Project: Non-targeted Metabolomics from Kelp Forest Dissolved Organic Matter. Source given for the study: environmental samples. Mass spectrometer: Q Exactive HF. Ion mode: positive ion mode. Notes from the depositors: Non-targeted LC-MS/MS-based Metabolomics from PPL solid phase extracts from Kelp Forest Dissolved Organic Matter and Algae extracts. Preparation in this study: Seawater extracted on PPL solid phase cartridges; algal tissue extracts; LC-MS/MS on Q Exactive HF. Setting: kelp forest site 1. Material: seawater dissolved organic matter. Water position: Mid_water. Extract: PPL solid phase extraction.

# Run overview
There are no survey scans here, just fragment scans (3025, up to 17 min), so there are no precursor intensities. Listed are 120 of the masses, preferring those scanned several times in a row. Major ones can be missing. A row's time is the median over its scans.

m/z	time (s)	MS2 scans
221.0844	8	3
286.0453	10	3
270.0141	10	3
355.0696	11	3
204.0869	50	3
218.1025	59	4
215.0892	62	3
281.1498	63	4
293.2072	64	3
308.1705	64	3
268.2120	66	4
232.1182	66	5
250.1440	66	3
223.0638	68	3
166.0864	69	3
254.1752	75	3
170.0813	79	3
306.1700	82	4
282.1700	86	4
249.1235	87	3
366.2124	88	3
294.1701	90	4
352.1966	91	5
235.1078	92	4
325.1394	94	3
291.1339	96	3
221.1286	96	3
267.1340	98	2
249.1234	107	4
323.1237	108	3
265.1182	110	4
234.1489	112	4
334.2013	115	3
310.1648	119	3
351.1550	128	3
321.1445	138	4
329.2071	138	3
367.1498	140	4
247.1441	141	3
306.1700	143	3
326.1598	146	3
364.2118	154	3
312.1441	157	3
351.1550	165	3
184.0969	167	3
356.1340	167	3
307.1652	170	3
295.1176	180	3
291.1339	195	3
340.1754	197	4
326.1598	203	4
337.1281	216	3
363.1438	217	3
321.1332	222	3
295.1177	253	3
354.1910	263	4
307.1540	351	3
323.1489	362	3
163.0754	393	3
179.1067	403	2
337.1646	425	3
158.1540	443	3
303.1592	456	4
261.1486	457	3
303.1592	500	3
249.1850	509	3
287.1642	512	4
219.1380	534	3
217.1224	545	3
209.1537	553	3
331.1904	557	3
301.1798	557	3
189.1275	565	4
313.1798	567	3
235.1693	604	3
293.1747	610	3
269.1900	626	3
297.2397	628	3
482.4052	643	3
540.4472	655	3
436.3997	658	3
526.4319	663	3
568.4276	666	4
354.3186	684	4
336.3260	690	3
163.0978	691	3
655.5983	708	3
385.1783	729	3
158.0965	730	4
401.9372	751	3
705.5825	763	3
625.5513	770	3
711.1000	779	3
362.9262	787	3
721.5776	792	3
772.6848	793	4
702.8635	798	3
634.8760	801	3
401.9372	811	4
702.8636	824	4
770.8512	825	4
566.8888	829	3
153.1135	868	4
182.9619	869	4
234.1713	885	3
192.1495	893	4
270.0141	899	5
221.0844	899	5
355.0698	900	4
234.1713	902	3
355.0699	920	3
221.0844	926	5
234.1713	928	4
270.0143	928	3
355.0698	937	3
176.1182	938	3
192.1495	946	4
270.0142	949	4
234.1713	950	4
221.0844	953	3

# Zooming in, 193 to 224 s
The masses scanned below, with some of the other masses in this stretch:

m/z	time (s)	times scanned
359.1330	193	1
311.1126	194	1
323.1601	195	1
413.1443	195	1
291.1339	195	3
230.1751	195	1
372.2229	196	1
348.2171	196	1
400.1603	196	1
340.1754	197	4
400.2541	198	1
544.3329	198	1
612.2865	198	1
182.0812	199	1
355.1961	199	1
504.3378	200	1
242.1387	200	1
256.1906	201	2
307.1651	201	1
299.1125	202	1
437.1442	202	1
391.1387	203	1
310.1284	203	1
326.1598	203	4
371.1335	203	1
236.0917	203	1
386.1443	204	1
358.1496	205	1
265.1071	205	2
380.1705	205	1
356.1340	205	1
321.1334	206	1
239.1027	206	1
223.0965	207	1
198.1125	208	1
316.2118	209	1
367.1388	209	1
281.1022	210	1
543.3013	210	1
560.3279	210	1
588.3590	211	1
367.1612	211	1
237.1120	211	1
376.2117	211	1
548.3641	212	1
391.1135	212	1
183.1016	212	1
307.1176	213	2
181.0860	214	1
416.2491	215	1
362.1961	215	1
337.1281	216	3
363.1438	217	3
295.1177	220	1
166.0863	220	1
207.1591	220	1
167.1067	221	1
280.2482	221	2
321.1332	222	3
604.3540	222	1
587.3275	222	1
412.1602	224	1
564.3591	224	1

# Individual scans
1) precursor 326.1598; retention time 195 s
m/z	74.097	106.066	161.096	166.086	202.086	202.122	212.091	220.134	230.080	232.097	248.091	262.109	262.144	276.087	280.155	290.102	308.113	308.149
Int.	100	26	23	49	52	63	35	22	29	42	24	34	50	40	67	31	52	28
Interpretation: Ion C16H24NO6+, likely [M+H]+ of C16H23NO6; structure open. Likely class: Carboxylic acids and derivatives.
Annotated peaks: m/z 74.097 C4H12N+; m/z 106.066 C7H8N+; m/z 161.096 C11H13O+; m/z 166.086 C9H12NO2+; m/z 212.091 C10H14NO4+; m/z 220.134 C13H18NO2+; m/z 232.097 C13H14NO3+; m/z 262.109 C14H16NO4+; m/z 262.144 C15H20NO3+ (CH2O2 + H2O lost); m/z 280.155 C15H22NO4+ (CH2O2 lost); m/z 308.149 C16H22NO5+ (H2O lost)

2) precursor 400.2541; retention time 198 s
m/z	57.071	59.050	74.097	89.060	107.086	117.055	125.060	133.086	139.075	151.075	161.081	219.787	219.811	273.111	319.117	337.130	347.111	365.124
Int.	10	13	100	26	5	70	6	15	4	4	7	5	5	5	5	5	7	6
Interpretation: Ranked ion formulas (unconfirmed): C17H38NO9+, score 0.56. Under C17H38NO9+: peaks explained: 161.081 C7H13O4+, 139.075 C8H11O2+, 133.086 C6H13O3+, 125.060 C7H9O2+, 117.055 C5H9O3+, 107.086 C8H11+, 89.060 C4H9O2+, 59.050 C3H7O+, 57.071 C4H9+.

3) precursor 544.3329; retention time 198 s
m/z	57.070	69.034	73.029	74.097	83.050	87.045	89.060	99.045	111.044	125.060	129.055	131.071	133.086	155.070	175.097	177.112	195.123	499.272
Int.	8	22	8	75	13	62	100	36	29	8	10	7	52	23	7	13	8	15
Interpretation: Tentative composition C24H50NO12+.
Annotated peaks: m/z 57.070 C4H9+; m/z 69.034 C4H5O+; m/z 73.029 C3H5O2+; m/z 83.050 C5H7O+; m/z 87.045 C4H7O2+; m/z 89.060 C4H9O2+; m/z 99.045 C5H7O2+; m/z 111.044 C6H7O2+; m/z 125.060 C7H9O2+; m/z 129.055 C6H9O3+; m/z 131.071 C6H11O3+; m/z 133.086 C6H13O3+; m/z 155.070 C8H11O3+; m/z 175.097 C8H15O4+; m/z 177.112 C8H17O4+; m/z 195.123 C8H19O5+

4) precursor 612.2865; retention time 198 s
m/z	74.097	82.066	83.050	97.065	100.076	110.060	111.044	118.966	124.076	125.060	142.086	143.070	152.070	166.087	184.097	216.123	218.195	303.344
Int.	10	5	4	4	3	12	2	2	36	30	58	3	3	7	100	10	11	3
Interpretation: Tentative composition C26H46NO15+. This scan alone may not settle the call.
Annotated peaks: m/z 74.097 C4H12N+; m/z 82.066 C5H8N+; m/z 110.060 C6H8NO+; m/z 124.076 C7H10NO+; m/z 125.060 C7H9O2+; m/z 142.086 C7H12NO2+; m/z 166.087 C9H12NO2+; m/z 184.097 C9H14NO3+; m/z 216.123 C10H18NO4+

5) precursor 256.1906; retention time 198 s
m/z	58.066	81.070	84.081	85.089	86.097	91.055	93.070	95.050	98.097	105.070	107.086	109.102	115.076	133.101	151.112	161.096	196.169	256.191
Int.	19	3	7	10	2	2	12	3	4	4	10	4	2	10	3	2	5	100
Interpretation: Composition C14H26NO3+; not identified further.
Annotated peaks: m/z 58.066 C3H8N+; m/z 81.070 C6H9+; m/z 84.081 C5H10N+; m/z 86.097 C5H12N+; m/z 91.055 C7H7+; m/z 93.070 C7H9+; m/z 95.050 C6H7O+; m/z 98.097 C6H12N+; m/z 105.070 C8H9+; m/z 107.086 C8H11+; m/z 109.102 C8H13+; m/z 115.076 C6H11O2+; m/z 133.101 C10H13+; m/z 151.112 C10H15O+; m/z 161.096 C11H13O+; m/z 196.169 C12H22NO+ (C2H4O2 lost); m/z 256.191 precursor

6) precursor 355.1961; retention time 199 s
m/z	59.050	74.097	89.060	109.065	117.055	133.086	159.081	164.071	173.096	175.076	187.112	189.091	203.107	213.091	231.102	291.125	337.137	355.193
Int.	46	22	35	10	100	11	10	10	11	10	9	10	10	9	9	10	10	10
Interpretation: Tentatively COC(=O)COCCOCCOCCOCCOCCOCCO or a related isomer (C15H30O9, [M+H]+).
Structure candidates for C15H30O9 [M+H]+, most likely first: COC(=O)COCCOCCOCCOCCOCCOCCO: 41%; O=C(O)CCOCCOCCOCCOCCOCCOCCO: 6%; something else: 53%
Annotated peaks: m/z 59.050 C3H7O+; m/z 89.060 C4H9O2+; m/z 109.065 C7H9O+; m/z 117.055 C5H9O3+; m/z 133.086 C6H13O3+; m/z 159.081 C11H11O+; m/z 173.096 C12H13O+; m/z 175.076 C11H11O2+; m/z 187.112 C13H15O+; m/z 189.091 C12H13O2+; m/z 355.193 precursor

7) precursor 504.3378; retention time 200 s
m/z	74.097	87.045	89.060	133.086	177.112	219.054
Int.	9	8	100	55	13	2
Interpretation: Tentatively CCOCCOCCOCCOCCOCCOCCOCCOCCOCCOCCO (C22H46O11, [M+NH4]+). Likely class: Organooxygen compounds.
Structure candidates for C22H46O11 [M+NH4]+, most likely first: CCOCCOCCOCCOCCOCCOCCOCCOCCOCCOCCO: 63%; OCCOCCOCCOCCOCCCCOCCOCCOCCOCCOCCO: 3%; something else: 34%
Annotated peaks: m/z 87.045 C4H7O2+; m/z 89.060 C4H9O2+; m/z 133.086 C6H13O3+; m/z 177.112 C8H17O4+

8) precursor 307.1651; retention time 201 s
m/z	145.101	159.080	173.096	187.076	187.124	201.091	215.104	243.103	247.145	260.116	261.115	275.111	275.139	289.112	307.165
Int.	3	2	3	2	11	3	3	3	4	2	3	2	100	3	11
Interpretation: Tentative composition C16H23N2O4+. This scan alone may not settle the call.
Annotated peaks: m/z 187.124 C12H15N2+; m/z 275.139 C15H19N2O3+ (CH4O lost); m/z 307.165 precursor

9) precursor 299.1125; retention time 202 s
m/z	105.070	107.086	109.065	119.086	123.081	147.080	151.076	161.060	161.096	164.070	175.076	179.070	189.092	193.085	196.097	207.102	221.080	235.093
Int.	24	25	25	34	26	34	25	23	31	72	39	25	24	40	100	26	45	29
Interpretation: Tentative composition C14H19O7+. This ion alone may not settle the call.
Annotated peaks: m/z 105.070 C8H9+; m/z 107.086 C8H11+; m/z 109.065 C7H9O+; m/z 119.086 C9H11+; m/z 123.081 C8H11O+; m/z 147.080 C10H11O+; m/z 151.076 C9H11O2+; m/z 161.060 C10H9O2+; m/z 161.096 C11H13O+; m/z 175.076 C11H11O2+; m/z 179.070 C10H11O3+; m/z 189.092 C12H13O2+; m/z 207.102 C12H15O3+ (C2H4O4 lost)

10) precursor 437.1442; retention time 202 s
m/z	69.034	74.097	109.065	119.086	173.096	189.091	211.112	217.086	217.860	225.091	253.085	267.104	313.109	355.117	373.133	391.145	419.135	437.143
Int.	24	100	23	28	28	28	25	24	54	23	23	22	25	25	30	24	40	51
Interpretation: Tentative composition C21H25O10+.
Annotated peaks: m/z 69.034 C4H5O+; m/z 109.065 C7H9O+; m/z 119.086 C9H11+; m/z 173.096 C12H13O+; m/z 189.091 C12H13O2+; m/z 211.112 C15H15O+; m/z 217.086 C13H13O3+; m/z 225.091 C15H13O2+; m/z 419.135 C21H23O9+ (H2O lost); m/z 437.143 precursor

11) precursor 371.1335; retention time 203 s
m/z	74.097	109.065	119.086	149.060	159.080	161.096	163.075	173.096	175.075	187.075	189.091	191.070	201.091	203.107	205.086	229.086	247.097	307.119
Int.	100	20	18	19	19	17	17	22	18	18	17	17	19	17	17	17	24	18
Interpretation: Ion C17H23O9+, likely [M+H]+ of C17H22O9; structure open.
Annotated peaks: m/z 109.065 C7H9O+; m/z 119.086 C9H11+; m/z 149.060 C9H9O2+; m/z 159.080 C11H11O+; m/z 161.096 C11H13O+; m/z 163.075 C10H11O2+; m/z 173.096 C12H13O+; m/z 175.075 C11H11O2+; m/z 187.075 C12H11O2+; m/z 189.091 C12H13O2+; m/z 191.070 C11H11O3+; m/z 201.091 C13H13O2+; m/z 203.107 C13H15O2+; m/z 205.086 C12H13O3+; m/z 229.086 C14H13O3+; m/z 247.097 C14H15O4+; m/z 307.119 C16H19O6+ (CH2O2 + H2O lost)

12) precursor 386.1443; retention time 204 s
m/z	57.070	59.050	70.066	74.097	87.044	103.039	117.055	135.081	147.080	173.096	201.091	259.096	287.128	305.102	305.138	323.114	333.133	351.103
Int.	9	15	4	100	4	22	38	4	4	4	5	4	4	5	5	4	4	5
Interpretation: Tentative composition C17H24NO9+. This scan alone may not settle the call.
Annotated peaks: m/z 57.070 C4H9+; m/z 59.050 C3H7O+; m/z 70.066 C4H8N+; m/z 74.097 C4H12N+; m/z 87.044 C4H7O2+; m/z 103.039 C4H7O3+; m/z 117.055 C5H9O3+; m/z 173.096 C12H13O+; m/z 201.091 C13H13O2+

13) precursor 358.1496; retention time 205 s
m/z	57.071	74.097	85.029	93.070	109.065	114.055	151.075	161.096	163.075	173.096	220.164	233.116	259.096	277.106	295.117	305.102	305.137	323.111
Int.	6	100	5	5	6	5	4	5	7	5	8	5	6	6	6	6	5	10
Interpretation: Tentative composition C16H24NO8+. This ion alone may not settle the call.
Annotated peaks: m/z 57.071 C4H9+; m/z 74.097 C4H12N+; m/z 85.029 C4H5O2+; m/z 93.070 C7H9+; m/z 109.065 C7H9O+; m/z 114.055 C5H8NO2+; m/z 151.075 C9H11O2+; m/z 161.096 C11H13O+; m/z 163.075 C10H11O2+; m/z 173.096 C12H13O+; m/z 259.096 C15H15O4+; m/z 305.102 C16H17O6+ (2 H2O + NH3 lost)

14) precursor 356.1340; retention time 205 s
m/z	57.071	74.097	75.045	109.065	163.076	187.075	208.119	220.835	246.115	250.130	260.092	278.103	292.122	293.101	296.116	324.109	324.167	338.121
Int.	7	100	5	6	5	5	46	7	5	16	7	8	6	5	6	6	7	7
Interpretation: Tentative composition C16H22NO8+.
Annotated peaks: m/z 57.071 C4H9+; m/z 74.097 C4H12N+; m/z 75.045 C3H7O2+; m/z 109.065 C7H9O+; m/z 163.076 C10H11O2+; m/z 187.075 C12H11O2+; m/z 208.119 C8H18NO5+; m/z 260.092 C14H14NO4+; m/z 278.103 C14H16NO5+ (C2H6O3 lost); m/z 324.109 C15H18NO7+ (CH4O lost)

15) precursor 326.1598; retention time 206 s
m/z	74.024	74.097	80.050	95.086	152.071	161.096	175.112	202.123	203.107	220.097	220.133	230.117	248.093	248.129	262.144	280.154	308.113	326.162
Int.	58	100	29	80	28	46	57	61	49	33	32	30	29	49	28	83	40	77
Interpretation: Composition C16H24NO6+; not identified further. Likely class: Carboxylic acids and derivatives.
Annotated peaks: m/z 74.024 C2H4NO2+; m/z 74.097 C4H12N+; m/z 80.050 C5H6N+; m/z 95.086 C7H11+; m/z 152.071 C8H10NO2+; m/z 161.096 C11H13O+; m/z 175.112 C12H15O+; m/z 202.123 C13H16NO+; m/z 203.107 C13H15O2+; m/z 220.097 C12H14NO3+; m/z 220.133 C13H18NO2+; m/z 248.093 C13H14NO4+; m/z 248.129 C14H18NO3+ (C2H6O3 lost); m/z 262.144 C15H20NO3+ (CH2O2 + H2O lost); m/z 280.154 C15H22NO4+ (CH2O2 lost); m/z 326.162 precursor

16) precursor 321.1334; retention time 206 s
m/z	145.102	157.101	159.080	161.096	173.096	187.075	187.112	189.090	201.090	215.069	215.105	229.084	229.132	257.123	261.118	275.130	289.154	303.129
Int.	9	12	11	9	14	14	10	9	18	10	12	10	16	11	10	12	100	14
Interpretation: Ion C17H21O6+, likely [M+H]+ of C17H20O6; structure open.

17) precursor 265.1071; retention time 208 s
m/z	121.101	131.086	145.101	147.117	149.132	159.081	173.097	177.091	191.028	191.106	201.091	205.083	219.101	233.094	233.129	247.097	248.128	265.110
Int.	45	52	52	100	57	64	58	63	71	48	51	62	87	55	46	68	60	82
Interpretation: Precursor loses H2O to 247.097, CH2O2 + H2O to 201.091. Small ions: 147.117 C11H15+, 145.101 C11H13+, 131.086 C10H11+, 121.101 C9H13+.

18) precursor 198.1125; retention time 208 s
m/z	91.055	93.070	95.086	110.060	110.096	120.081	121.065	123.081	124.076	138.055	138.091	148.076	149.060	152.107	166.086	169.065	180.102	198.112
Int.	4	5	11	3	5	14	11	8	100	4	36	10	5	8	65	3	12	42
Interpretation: Composition C10H16NO3+; not identified further.
Annotated peaks: m/z 91.055 C7H7+; m/z 93.070 C7H9+; m/z 95.086 C7H11+; m/z 110.096 C7H12N+ (C3H4O3 lost); m/z 120.081 C8H10N+ (C2H6O3 lost); m/z 121.065 C8H9O+ (C2H7NO2 lost); m/z 123.081 C8H11O+ (C2H5NO2 lost); m/z 124.076 C7H10NO+ (C3H6O2 lost); m/z 138.091 C8H12NO+ (C2H4O2 lost); m/z 148.076 C9H10NO+; m/z 149.060 C9H9O2+; m/z 152.107 C9H14NO+ (CH2O2 lost); m/z 166.086 C9H12NO2+ (CH4O lost); m/z 180.102 C10H14NO2+ (H2O lost); m/z 198.112 precursor

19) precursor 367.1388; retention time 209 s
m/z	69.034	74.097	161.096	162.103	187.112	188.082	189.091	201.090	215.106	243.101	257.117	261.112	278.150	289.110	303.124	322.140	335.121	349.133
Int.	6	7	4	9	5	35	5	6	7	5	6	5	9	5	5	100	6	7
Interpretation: Composition C18H23O8+; not identified further. This scan alone may not settle the call.

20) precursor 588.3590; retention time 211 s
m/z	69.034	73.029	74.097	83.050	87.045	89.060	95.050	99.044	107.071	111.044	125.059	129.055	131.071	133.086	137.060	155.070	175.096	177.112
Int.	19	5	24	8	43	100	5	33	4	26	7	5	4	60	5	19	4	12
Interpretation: Composition C26H54NO13+; not identified further.
Annotated peaks: m/z 69.034 C4H5O+; m/z 73.029 C3H5O2+; m/z 83.050 C5H7O+; m/z 87.045 C4H7O2+; m/z 89.060 C4H9O2+; m/z 95.050 C6H7O+; m/z 99.044 C5H7O2+; m/z 107.071 C4H11O3+; m/z 111.044 C6H7O2+; m/z 125.059 C7H9O2+; m/z 129.055 C6H9O3+; m/z 131.071 C6H11O3+; m/z 133.086 C6H13O3+; m/z 137.060 C8H9O2+; m/z 155.070 C8H11O3+; m/z 177.112 C8H17O4+

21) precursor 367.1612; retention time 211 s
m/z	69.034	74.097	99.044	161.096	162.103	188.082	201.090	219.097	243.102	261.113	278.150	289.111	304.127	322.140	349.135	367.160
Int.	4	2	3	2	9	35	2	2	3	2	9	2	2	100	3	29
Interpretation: Tentative composition C16H23N4O6+. This scan alone may not settle the call.
Annotated peaks: m/z 162.103 C9H12N3+; m/z 188.082 C10H10N3O+; m/z 278.150 C14H20N3O3+ (C2H3NO3 lost); m/z 322.140 C15H20N3O5+ (CH3NO lost); m/z 367.160 precursor

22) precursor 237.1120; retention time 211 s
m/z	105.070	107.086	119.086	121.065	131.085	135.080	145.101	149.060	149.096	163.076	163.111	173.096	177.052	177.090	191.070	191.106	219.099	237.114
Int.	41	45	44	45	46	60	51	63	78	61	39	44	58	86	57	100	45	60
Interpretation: Ion C13H17O4+, likely [M+H]+ of C13H16O4; structure open.
Structure candidates for C13H16O4 [M+H]+, most likely first: CC1(C)CCC(=O)C2=C1C(=O)C(CC(=O)O)C2: 5%; CC12CCC(=O)C(CCC(=O)O)=C1CCC2=O: 5%; Furanone B, CCCC1=C(C=CC(=O)O)C(=O)C(=C(C)C)O1: 4%; CC1(C)CC(=O)C2=C(C1)OC1(C)OC(=O)CC21: 4%; CC12OC3OC4OC(C)(O1)C1C2C3C2(CC2)C41: 3%; something else: 79%
Annotated peaks: m/z 105.070 C8H9+; m/z 107.086 C8H11+; m/z 119.086 C9H11+; m/z 121.065 C8H9O+; m/z 131.085 C10H11+; m/z 135.080 C9H11O+; m/z 145.101 C11H13+ (C2H4O4 lost); m/z 149.060 C9H9O2+ (C4H8O2 lost); m/z 149.096 C10H13O+ (C3H4O3 lost); m/z 163.076 C10H11O2+ (C3H6O2 lost); m/z 163.111 C11H15O+ (C2H2O3 lost); m/z 173.096 C12H13O+ (CH2O2 + H2O lost); m/z 191.070 C11H11O3+ (C2H6O lost); m/z 191.106 C12H15O2+ (CH2O2 lost); m/z 237.114 precursor

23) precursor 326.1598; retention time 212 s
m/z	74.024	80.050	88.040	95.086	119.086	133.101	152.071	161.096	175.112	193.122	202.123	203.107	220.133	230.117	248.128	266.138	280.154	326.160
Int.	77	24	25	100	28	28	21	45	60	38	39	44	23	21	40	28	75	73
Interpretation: Ion C16H24NO6+, likely [M+H]+ of C16H23NO6; structure open. Likely class: Carboxylic acids and derivatives.
Structure candidates for C16H23NO6 [M+H]+, most likely first: COC(=O)C(C)C=CC=C(C)C1CNC(C(=O)O)C1CC(=O)O (in silico): 8%; CC(=CC=CC(C)(C)C(=O)O)C1CNC(C(=O)O)C1CC(=O)O: 4%; COC(=O)C1NCC(C(C)=CC=CC(C)C(=O)O)C1CC(=O)O (in silico): 3%; COC(=O)CC1C(C(C)=CC=CC(C)C(=O)O)CNC1C(=O)O (in silico): 3%; something else: 82%
Annotated peaks: m/z 74.024 C2H4NO2+; m/z 80.050 C5H6N+; m/z 88.040 C3H6NO2+; m/z 95.086 C7H11+; m/z 119.086 C9H11+; m/z 133.101 C10H13+; m/z 152.071 C8H10NO2+; m/z 161.096 C11H13O+; m/z 175.112 C12H15O+; m/z 193.122 C12H17O2+; m/z 202.123 C13H16NO+; m/z 203.107 C13H15O2+; m/z 220.133 C13H18NO2+; m/z 230.117 C14H16NO2+; m/z 248.128 C14H18NO3+ (C2H6O3 lost); m/z 326.160 precursor

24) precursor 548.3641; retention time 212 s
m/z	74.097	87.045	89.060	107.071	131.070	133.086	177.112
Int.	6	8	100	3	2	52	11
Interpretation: Ion C24H54NO12+, likely [M+NH4]+ of C24H50O12; structure open. Likely class: Organooxygen compounds.
Structure candidates for C24H50O12 [M+NH4]+, most likely first: CCOCCOCCOCCOCCOCCOCCOCCOCCOCCOCCOCCO (in silico): 13%; something else: 87%
Annotated peaks: m/z 87.045 C4H7O2+; m/z 89.060 C4H9O2+; m/z 133.086 C6H13O3+; m/z 177.112 C8H17O4+

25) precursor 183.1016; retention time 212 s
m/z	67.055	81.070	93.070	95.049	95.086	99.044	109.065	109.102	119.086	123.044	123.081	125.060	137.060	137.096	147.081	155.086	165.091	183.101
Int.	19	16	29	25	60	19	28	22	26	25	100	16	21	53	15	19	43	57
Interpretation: Composition C10H15O3+; not identified further.
Annotated peaks: m/z 67.055 C5H7+; m/z 81.070 C6H9+; m/z 93.070 C7H9+ (C3H6O3 lost); m/z 95.049 C6H7O+ (C4H8O2 lost); m/z 95.086 C7H11+ (C3H4O3 lost); m/z 99.044 C5H7O2+ (C5H8O lost); m/z 109.065 C7H9O+ (C3H6O2 lost); m/z 109.102 C8H13+ (C2H2O3 lost); m/z 119.086 C9H11+ (CH2O2 + H2O lost); m/z 123.044 C7H7O2+ (C3H8O lost); m/z 123.081 C8H11O+ (C2H4O2 lost); m/z 125.060 C7H9O2+ (C3H6O lost); m/z 137.060 C8H9O2+ (C2H6O lost); m/z 137.096 C9H13O+ (CH2O2 lost); m/z 147.081 C10H11O+ (2 H2O lost); m/z 165.091 C10H13O2+ (H2O lost); m/z 183.101 precursor

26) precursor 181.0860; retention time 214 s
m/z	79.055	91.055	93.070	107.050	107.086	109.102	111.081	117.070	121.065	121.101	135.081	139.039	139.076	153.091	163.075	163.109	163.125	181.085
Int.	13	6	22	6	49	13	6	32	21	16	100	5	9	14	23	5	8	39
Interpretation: Composition C10H13O3+; not identified further.
Annotated peaks: m/z 79.055 C6H7+; m/z 91.055 C7H7+ (C3H6O3 lost); m/z 93.070 C7H9+ (C3H4O3 lost); m/z 107.050 C7H7O+ (C3H6O2 lost); m/z 107.086 C8H11+ (C2H2O3 lost); m/z 109.102 C8H13+ (C2O3 lost); m/z 111.081 C7H11O+ (C3H2O2 lost); m/z 117.070 C9H9+ (CH2O2 + H2O lost); m/z 121.065 C8H9O+ (C2H4O2 lost); m/z 135.081 C9H11O+ (CH2O2 lost); m/z 139.039 C7H7O3+ (C3H6 lost); m/z 139.076 C8H11O2+ (C2H2O lost); m/z 153.091 C9H13O2+ (CO lost); m/z 163.075 C10H11O2+ (H2O lost); m/z 181.085 precursor

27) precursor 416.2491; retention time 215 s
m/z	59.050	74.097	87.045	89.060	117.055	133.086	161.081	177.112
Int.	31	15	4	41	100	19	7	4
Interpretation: [M+NH4]+ of C17H34O10, probably COC(=O)COCCOCCOCCOCCOCCOCCOCCO. Likely class: Carboxylic acids and derivatives.
Structure candidates for C17H34O10 [M+NH4]+, most likely first: COC(=O)COCCOCCOCCOCCOCCOCCOCCO: 70%; O=C(O)CCOCCOCCOCCOCCOCCOCCOCCO: 4%; something else: 26%
Annotated peaks: m/z 59.050 C3H7O+; m/z 87.045 C4H7O2+; m/z 89.060 C4H9O2+; m/z 117.055 C5H9O3+; m/z 133.086 C6H13O3+; m/z 161.081 C7H13O4+

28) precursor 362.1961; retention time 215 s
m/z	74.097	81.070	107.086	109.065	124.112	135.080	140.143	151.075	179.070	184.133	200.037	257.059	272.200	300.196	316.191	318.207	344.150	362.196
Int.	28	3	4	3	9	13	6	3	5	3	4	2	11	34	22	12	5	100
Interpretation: Ion C20H28NO5+, likely [M+H]+ of C20H27NO5; structure open.
Annotated peaks: m/z 74.097 C4H12N+; m/z 81.070 C6H9+; m/z 107.086 C8H11+; m/z 109.065 C7H9O+; m/z 124.112 C8H14N+; m/z 135.080 C9H11O+; m/z 140.143 C9H18N+; m/z 151.075 C9H11O2+; m/z 179.070 C10H11O3+; m/z 184.133 C10H18NO2+; m/z 300.196 C19H26NO2+ (CH2O3 lost); m/z 316.191 C19H26NO3+ (CH2O2 lost); m/z 318.207 C19H28NO3+ (CO2 lost); m/z 362.196 precursor

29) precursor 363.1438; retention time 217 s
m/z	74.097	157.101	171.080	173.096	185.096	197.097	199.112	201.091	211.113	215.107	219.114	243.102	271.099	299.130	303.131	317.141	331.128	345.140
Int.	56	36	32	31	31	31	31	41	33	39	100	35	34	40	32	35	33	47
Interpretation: Precursor loses C6H10O5 to 201.091. Small ions: 157.101 C12H13+, 74.097 C4H12N+.

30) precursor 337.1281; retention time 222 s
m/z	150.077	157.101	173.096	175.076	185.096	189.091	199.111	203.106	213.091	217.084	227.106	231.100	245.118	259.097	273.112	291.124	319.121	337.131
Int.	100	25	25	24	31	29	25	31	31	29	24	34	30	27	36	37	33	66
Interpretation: Composition C17H21O7+; not identified further.
Annotated peaks: m/z 157.101 C12H13+; m/z 173.096 C12H13O+; m/z 175.076 C11H11O2+; m/z 185.096 C13H13O+; m/z 189.091 C12H13O2+; m/z 213.091 C14H13O2+; m/z 245.118 C15H17O3+ (C2H4O4 lost); m/z 259.097 C15H15O4+ (C2H6O3 lost); m/z 273.112 C16H17O4+ (CH2O2 + H2O lost); m/z 291.124 C16H19O5+ (CH2O2 lost); m/z 337.131 precursor

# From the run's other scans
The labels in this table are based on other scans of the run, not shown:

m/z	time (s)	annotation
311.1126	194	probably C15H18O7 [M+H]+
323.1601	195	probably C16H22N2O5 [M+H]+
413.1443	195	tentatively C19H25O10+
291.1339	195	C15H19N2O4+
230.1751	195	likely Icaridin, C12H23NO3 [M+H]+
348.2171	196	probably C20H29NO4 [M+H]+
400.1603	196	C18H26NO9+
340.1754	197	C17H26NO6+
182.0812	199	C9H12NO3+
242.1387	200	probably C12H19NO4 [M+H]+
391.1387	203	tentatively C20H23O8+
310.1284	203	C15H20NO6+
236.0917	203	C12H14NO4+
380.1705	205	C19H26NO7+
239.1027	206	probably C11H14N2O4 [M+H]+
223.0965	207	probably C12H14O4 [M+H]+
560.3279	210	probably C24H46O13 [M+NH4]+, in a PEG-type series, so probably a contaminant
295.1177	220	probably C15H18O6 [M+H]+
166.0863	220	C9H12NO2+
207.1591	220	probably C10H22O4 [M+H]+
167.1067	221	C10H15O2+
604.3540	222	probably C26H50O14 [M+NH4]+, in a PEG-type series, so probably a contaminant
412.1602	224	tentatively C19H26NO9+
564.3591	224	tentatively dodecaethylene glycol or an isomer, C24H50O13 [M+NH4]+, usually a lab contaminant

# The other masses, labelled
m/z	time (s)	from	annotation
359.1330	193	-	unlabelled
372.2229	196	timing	probably [M+NH4]+ of the molecule that gives 355.1961 (tentatively COC(=O)COCCOCCOCCOCCOCCOCCO or an isomer), usually a lab contaminant
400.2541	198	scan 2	unlabelled
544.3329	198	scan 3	tentatively C24H50NO12+
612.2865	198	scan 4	tentatively C26H46NO15+
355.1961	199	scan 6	tentatively COC(=O)COCCOCCOCCOCCOCCOCCO or an isomer, C15H30O9 [M+H]+, usually a lab contaminant
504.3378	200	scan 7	tentatively CCOCCOCCOCCOCCOCCOCCOCCOCCOCCOCCO, C22H46O11 [M+NH4]+, usually a lab contaminant
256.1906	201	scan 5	C14H26NO3+
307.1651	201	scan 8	tentatively C16H23N2O4+
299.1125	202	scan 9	tentatively C14H19O7+
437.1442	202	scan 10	tentatively C21H25O10+
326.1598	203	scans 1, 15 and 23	probably C16H23NO6 [M+H]+
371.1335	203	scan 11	probably C17H22O9 [M+H]+
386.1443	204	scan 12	tentatively C17H24NO9+
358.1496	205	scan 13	tentatively C16H24NO8+
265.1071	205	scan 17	unlabelled
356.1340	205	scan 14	tentatively C16H22NO8+
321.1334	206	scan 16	probably C17H20O6 [M+H]+
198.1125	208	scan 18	C10H16NO3+
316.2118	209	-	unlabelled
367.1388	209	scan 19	probably C18H23O8+
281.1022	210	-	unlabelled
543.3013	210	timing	probably [M+H]+ of the molecule that gives 560.3279 (C24H46O13), in a PEG-type series, so probably a contaminant
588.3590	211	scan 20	C26H54NO13+
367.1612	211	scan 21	tentatively C16H23N4O6+
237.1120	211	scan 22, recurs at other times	probably C13H16O4 [M+H]+ (perhaps background, or a peak's tail)
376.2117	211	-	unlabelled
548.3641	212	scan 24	probably C24H50O12 [M+NH4]+, in a PEG-type series, so probably a contaminant
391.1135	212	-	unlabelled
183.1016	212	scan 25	C10H15O3+
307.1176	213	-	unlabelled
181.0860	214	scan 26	C10H13O3+
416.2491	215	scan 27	likely COC(=O)COCCOCCOCCOCCOCCOCCOCCO, C17H34O10 [M+NH4]+, usually a lab contaminant
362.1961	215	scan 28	probably C20H27NO5 [M+H]+
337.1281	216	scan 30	C17H21O7+
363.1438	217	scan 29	unlabelled
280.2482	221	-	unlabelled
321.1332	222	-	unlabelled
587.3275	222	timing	probably [M+H]+ of the molecule that gives 604.3540 (C26H50O14), in a PEG-type series, so probably a contaminant

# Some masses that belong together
- At 199 s, 2 masses probably come from one molecule, tentatively COC(=O)COCCOCCOCCOCCOCCOCCO or an isomer (C15H30O9), usually a lab contaminant: 355.1961 [M+H]+ and 372.2229 [M+NH4]+.
- At 210 s, 2 masses probably come from one molecule, C24H46O13, in a PEG-type series, so probably a contaminant: 560.3279 [M+NH4]+ and 543.3013 [M+H]+.
- At 222 s, 2 masses probably come from one molecule, C26H50O14, in a PEG-type series, so probably a contaminant: 604.3540 [M+NH4]+ and 587.3275 [M+H]+.